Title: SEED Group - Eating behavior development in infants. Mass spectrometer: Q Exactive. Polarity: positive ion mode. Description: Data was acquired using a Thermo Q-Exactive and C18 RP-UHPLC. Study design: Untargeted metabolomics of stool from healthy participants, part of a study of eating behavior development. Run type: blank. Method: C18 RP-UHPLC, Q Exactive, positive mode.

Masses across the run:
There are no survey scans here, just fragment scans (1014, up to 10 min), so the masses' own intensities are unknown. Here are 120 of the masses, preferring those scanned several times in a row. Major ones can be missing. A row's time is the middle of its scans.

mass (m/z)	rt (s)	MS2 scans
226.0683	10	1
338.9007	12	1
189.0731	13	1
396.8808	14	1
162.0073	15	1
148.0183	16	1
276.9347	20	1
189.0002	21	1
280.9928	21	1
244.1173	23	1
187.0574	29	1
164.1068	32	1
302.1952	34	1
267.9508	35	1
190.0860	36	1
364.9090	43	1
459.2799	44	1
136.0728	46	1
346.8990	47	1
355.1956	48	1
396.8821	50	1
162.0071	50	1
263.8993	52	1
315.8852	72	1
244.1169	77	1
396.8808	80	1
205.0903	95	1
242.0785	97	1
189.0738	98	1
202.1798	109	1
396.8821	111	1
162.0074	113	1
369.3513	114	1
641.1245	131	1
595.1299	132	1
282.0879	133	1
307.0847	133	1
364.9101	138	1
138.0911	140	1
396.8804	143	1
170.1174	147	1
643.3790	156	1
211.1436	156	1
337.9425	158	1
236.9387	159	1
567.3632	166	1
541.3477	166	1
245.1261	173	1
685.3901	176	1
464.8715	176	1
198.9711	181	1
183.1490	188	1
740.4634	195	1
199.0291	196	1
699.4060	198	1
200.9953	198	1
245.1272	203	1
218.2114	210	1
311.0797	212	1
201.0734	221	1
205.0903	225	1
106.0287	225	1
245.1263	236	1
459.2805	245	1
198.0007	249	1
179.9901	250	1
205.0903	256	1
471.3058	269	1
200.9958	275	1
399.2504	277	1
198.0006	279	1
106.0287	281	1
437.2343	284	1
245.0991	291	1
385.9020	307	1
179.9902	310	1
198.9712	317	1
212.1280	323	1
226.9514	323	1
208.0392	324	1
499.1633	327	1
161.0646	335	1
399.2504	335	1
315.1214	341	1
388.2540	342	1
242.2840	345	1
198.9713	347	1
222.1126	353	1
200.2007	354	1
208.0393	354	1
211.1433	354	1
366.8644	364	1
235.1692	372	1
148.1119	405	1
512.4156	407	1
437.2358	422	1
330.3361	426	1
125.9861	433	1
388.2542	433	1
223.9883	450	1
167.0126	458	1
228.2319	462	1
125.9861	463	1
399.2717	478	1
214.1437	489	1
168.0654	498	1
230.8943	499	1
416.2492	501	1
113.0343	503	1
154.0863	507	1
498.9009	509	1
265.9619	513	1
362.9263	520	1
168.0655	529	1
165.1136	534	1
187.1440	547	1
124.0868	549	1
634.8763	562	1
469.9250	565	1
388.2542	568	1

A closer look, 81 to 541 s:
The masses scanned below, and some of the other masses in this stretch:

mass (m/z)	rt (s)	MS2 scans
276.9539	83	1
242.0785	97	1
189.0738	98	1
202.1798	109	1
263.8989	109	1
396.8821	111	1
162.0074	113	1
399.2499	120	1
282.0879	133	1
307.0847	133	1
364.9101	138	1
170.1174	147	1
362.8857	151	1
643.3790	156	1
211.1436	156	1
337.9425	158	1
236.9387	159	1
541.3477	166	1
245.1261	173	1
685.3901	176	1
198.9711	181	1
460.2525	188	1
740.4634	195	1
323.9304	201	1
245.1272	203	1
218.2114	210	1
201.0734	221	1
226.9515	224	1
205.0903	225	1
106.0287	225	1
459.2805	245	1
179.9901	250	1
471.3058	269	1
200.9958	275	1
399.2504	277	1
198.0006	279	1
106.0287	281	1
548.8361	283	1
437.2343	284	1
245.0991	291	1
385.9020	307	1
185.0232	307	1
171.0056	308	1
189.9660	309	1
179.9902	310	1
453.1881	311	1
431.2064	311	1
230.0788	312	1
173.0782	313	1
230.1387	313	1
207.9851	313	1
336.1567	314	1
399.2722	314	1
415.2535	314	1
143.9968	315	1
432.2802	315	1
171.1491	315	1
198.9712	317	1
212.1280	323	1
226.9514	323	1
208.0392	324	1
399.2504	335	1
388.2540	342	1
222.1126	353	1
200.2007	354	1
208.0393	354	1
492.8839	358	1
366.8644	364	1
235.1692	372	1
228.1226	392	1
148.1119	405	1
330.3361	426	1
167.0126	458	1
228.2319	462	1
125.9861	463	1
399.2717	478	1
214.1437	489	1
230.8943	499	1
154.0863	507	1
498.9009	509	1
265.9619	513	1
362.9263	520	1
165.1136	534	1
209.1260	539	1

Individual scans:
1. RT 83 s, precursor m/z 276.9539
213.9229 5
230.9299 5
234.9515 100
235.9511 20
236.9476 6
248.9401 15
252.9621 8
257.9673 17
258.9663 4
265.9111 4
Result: Reads as inorganic or metal-containing ion.

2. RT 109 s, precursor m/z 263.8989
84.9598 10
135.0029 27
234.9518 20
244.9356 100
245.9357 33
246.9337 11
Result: Reads as inorganic or metal-containing ion.

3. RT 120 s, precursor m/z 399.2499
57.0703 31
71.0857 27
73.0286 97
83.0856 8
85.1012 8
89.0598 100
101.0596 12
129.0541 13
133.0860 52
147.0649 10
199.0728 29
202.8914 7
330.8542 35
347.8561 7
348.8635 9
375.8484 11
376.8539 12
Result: Likely Tri(butoxyethyl)phosphate, CCCCOCCOP(=O)(OCCOCCCC)OCCOCCCC or a close isomer (C18H39O7P, [M+H]+).
Chance of each structure for C18H39O7P [M+H]+: Tri(butoxyethyl)phosphate, CCCCOCCOP(=O)(OCCOCCCC)OCCOCCCC 41%; none of these 59%
Peaks: m/z 57.0703 C4H9+; m/z 71.0857 C5H11+; m/z 73.0286 C3H5O2+; m/z 83.0856 C6H11+; m/z 85.1012 C6H13+; m/z 89.0598 C4H9O2+; m/z 101.0596 C5H9O2+; m/z 129.0541 C6H9O3+; m/z 133.0860 C6H13O3+; m/z 147.0649 C6H11O4+; m/z 199.0728 C6H16O5P+

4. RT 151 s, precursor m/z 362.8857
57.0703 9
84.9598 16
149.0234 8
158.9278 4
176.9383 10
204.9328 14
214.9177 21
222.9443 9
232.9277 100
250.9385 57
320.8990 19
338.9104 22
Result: Reads as inorganic or metal-containing ion.

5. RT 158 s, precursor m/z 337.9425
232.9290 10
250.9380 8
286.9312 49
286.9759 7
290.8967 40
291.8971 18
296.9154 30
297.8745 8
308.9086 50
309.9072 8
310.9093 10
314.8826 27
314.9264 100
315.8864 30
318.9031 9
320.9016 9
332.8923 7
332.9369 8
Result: Reads as inorganic or metal-containing ion.

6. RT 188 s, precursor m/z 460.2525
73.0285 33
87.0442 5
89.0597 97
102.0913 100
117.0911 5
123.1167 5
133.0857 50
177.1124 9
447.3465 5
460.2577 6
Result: Tentative formulas, best first: C22H38NO9+ 0.41. Small ions: 123.1167 C9H15+, 102.0913 C5H12NO+, 89.0597 C4H9O2+, 73.0285 C3H5O2+. Possible markers: 89.0597 (polyethylene glycol unit).

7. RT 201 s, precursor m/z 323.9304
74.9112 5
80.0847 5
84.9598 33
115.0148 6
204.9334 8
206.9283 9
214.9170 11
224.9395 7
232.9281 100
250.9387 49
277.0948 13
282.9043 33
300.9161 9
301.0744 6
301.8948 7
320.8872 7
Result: Reads as inorganic or metal-containing ion.

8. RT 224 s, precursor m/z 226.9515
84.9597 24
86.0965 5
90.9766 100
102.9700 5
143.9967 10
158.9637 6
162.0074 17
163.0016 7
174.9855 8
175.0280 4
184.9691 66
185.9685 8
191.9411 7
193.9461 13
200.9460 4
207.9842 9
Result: Reads as salt cluster ion.

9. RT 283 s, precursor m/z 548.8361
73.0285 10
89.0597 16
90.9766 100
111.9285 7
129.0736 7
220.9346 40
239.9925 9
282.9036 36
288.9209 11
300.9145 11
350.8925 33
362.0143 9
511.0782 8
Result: Reads as inorganic or metal-containing ion.

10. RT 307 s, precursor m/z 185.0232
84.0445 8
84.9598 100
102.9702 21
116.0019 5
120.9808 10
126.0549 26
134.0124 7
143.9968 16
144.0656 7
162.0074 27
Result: Reads as calcium adduct ion (CaC5H9N2O3+).

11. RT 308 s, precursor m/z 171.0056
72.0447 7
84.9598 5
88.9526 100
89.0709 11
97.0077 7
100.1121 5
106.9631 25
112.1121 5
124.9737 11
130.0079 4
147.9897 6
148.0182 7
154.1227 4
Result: No confident match or formula.

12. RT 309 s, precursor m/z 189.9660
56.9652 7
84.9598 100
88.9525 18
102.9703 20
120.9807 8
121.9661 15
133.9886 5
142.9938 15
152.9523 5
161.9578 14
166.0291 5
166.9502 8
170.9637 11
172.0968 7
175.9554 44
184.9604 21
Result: Reads as inorganic or metal-containing ion.

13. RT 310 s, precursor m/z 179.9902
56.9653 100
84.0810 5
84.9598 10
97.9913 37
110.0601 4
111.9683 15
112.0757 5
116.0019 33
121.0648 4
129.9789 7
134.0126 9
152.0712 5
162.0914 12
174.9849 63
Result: Reads as calcium adduct ion (CaC5H6N3S+).

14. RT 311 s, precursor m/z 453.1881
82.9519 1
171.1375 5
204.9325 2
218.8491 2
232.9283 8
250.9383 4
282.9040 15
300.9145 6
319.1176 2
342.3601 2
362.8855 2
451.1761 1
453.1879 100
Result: Ion formula C24H30NaO7+; adduct and structure open. This ion alone may not settle the call.

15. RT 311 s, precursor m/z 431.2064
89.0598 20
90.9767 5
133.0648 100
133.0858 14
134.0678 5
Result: Ion C24H31O7+, likely [M+H]+ of C24H30O7; structure open. Likely class: Benzene and substituted derivatives.
Peaks: m/z 133.0648 C9H9O+

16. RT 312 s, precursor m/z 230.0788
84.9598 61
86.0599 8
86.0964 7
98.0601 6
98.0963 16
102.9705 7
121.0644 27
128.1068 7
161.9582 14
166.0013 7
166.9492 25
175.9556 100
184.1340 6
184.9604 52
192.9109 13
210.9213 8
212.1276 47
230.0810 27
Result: Small ions: 98.0601 C5H8NO+, 86.0964 C5H12N+, 86.0599 C4H8NO+.

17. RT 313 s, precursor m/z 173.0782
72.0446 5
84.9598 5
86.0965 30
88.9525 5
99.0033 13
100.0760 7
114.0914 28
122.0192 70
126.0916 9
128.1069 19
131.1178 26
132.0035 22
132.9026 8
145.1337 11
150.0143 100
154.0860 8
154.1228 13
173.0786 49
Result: Small ions: 100.0760 C5H10NO+.

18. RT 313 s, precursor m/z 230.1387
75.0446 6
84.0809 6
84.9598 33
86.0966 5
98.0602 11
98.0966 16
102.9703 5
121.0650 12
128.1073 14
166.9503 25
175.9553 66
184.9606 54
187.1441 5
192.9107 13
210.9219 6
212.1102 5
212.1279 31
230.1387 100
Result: Best ion formula, uncertain: C11H20NO4+. This ion alone may not settle the call.

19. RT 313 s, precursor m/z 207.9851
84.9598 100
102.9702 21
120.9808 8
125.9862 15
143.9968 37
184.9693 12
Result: Reads as inorganic or metal-containing ion.

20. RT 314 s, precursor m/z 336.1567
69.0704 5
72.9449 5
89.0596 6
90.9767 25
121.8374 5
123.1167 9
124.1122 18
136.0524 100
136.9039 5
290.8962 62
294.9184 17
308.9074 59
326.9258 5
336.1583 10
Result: Best ion formula, uncertain: C16H27KNO4+. This ion alone may not settle the call. Some main peaks are unassigned, so the spectrum may be mixed.

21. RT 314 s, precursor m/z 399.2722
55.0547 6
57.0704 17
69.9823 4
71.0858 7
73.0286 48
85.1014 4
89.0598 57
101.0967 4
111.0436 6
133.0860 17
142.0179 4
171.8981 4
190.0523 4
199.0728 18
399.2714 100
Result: Small ions: 133.0860 C6H13O3+, 101.0967 C6H13O+, 89.0598 C4H9O2+, 85.1014 C6H13+, 73.0286 C3H5O2+, 71.0858 C5H11+, 57.0704 C4H9+, 55.0547 C4H7+. Possible markers: 133.0860 (polyethylene glycol unit), 89.0598 (polyethylene glycol unit).

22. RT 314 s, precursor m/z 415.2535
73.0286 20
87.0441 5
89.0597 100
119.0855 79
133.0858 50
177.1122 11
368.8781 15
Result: Likely Nonaethylene glycol, OCCOCCOCCOCCOCCOCCOCCOCCOCCO (C18H38O10, [M+H]+). Likely class: Organooxygen compounds.
Chance of each structure for C18H38O10 [M+H]+: Nonaethylene glycol, OCCOCCOCCOCCOCCOCCOCCOCCOCCO 88%; none of these 12%
Peaks: m/z 73.0286 C3H5O2+; m/z 87.0441 C4H7O2+; m/z 89.0597 C4H9O2+ (*CCOCCO); m/z 119.0855 C9H11+; m/z 133.0858 C6H13O3+ (*CCOCCOCCO); m/z 177.1122 C8H17O4+ (*CCOCCOCCOCCO)

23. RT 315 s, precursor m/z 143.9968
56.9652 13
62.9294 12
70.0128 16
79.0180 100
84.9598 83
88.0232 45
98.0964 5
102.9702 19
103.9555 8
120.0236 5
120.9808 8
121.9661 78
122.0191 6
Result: Small ions: 79.0180 C5H3O+.

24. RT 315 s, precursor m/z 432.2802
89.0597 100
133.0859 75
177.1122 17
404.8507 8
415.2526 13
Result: Likely Nonaethylene glycol, OCCOCCOCCOCCOCCOCCOCCOCCOCCO (C18H38O10, [M+NH4]+). Likely class: Organooxygen compounds.
Chance of each structure for C18H38O10 [M+NH4]+: Nonaethylene glycol, OCCOCCOCCOCCOCCOCCOCCOCCOCCO 86%; none of these 14%
Peaks: m/z 89.0597 C4H9O2+ (*CCOCCO); m/z 133.0859 C6H13O3+ (*CCOCCOCCO); m/z 177.1122 C8H17O4+ (*CCOCCOCCOCCO); m/z 415.2526 C18H39O10+

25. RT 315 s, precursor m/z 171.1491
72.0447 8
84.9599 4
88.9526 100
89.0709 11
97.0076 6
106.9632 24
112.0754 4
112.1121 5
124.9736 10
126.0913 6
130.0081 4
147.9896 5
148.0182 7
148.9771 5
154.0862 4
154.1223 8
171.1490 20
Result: Best ion formula, uncertain: C9H19N2O+. Some main peaks are unassigned, so the spectrum may be mixed.

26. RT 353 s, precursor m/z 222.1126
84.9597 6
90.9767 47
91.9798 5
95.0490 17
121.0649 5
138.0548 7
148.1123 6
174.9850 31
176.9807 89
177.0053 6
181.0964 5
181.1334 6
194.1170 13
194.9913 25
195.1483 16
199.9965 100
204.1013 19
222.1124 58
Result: Best ion formula, uncertain: C12H16NO3+. The call may need more than this one scan. Some main peaks are unassigned, so the spectrum may be mixed.

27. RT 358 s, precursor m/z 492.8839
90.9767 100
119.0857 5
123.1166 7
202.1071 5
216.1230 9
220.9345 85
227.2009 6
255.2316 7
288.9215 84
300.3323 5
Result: Reads as inorganic or metal-containing ion.

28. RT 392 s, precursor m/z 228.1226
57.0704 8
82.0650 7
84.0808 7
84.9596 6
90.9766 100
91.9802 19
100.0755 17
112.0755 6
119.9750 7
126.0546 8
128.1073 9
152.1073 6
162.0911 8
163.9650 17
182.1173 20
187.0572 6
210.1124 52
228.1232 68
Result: Best ion formula, uncertain: C11H18NO4+.

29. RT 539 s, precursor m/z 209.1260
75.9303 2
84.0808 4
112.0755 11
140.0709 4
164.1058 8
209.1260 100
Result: Ion C9H18N2NaO2+, likely [M+Na]+ of C9H18N2O2; structure open. This ion alone may not settle the call.
Peaks: m/z 84.0808 C5H10N+; m/z 112.0755 C6H10NO+; m/z 140.0709 C7H10NO2+; m/z 209.1260 C9H18N2NaO2+ (precursor)

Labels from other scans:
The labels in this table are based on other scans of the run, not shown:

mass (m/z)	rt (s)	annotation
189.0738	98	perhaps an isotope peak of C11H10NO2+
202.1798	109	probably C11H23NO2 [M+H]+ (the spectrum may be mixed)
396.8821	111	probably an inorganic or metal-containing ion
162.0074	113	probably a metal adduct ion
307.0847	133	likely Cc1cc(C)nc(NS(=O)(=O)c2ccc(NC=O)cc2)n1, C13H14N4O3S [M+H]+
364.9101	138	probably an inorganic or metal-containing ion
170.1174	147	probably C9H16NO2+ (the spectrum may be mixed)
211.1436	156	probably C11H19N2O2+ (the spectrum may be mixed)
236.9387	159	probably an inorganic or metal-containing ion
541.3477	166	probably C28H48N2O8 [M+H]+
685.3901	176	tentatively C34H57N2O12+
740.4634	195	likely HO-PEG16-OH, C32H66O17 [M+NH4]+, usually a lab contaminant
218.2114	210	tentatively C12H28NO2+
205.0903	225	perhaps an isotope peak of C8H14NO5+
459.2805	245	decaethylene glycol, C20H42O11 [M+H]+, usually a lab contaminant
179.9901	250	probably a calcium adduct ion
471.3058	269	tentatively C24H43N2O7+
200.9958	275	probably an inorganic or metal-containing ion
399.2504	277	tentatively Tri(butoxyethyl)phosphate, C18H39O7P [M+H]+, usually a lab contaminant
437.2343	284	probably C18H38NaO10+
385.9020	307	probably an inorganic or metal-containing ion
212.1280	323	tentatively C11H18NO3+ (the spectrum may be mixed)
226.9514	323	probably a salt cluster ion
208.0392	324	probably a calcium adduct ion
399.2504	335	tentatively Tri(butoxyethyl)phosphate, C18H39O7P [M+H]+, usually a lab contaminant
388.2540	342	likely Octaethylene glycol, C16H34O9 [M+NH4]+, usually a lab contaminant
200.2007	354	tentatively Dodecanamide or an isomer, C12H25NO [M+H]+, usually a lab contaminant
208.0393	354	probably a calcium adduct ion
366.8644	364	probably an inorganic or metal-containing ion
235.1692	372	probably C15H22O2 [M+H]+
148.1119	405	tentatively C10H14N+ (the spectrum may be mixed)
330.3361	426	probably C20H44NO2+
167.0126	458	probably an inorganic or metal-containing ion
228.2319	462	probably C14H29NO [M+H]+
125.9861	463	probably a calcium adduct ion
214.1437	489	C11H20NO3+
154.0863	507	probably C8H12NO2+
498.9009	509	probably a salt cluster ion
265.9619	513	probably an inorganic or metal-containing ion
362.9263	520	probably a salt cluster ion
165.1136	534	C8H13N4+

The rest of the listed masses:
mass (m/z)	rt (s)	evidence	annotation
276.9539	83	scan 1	probably an inorganic or metal-containing ion
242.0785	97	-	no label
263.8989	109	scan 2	probably an inorganic or metal-containing ion
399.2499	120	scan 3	likely Tri(butoxyethyl)phosphate or an isomer, C18H39O7P [M+H]+, usually a lab contaminant
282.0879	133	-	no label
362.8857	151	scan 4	probably an inorganic or metal-containing ion
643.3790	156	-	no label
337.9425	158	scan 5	probably an inorganic or metal-containing ion
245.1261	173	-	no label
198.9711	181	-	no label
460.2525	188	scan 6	no label
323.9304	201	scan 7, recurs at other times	probably an inorganic or metal-containing ion (perhaps background, or a peak's tail)
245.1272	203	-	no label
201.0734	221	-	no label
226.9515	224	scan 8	probably a salt cluster ion
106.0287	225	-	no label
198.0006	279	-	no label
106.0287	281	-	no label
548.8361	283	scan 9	probably an inorganic or metal-containing ion
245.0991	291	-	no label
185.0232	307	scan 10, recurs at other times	probably a calcium adduct ion (perhaps background, or a peak's tail)
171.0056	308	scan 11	no label
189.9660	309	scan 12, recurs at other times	probably an inorganic or metal-containing ion (perhaps background, or a peak's tail)
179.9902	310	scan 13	probably a calcium adduct ion
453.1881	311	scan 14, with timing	probably [M+Na]+ of the molecule that gives 431.2064 (C24H30O7)
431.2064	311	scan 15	probably C24H30O7 [M+H]+
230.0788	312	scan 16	no label
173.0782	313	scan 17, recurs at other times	no label (perhaps background, or a peak's tail)
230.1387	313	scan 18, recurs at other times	tentatively C11H20NO4+ (perhaps background, or a peak's tail)
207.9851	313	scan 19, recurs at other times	probably an inorganic or metal-containing ion (perhaps background, or a peak's tail)
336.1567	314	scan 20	tentatively C16H27KNO4+ (the spectrum may be mixed)
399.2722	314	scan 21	no label
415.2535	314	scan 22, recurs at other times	likely Nonaethylene glycol, C18H38O10 [M+H]+, usually a lab contaminant (perhaps background, or a peak's tail)
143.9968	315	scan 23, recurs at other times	no label (perhaps background, or a peak's tail)
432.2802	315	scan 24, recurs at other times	likely Nonaethylene glycol, C18H38O10 [M+NH4]+, usually a lab contaminant (perhaps background, or a peak's tail)
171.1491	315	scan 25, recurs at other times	tentatively C9H19N2O+ (the spectrum may be mixed) (perhaps background, or a peak's tail)
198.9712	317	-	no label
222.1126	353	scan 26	tentatively C12H16NO3+ (the spectrum may be mixed)
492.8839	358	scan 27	probably an inorganic or metal-containing ion
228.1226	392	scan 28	tentatively C11H18NO4+
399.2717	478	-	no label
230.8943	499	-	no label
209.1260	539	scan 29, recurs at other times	probably C9H18N2O2 [M+Na]+ (perhaps background, or a peak's tail)

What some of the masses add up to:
- At 311 s, 2 masses probably come from one molecule, C24H30O7: 431.2064 [M+H]+ and 453.1881 [M+Na]+.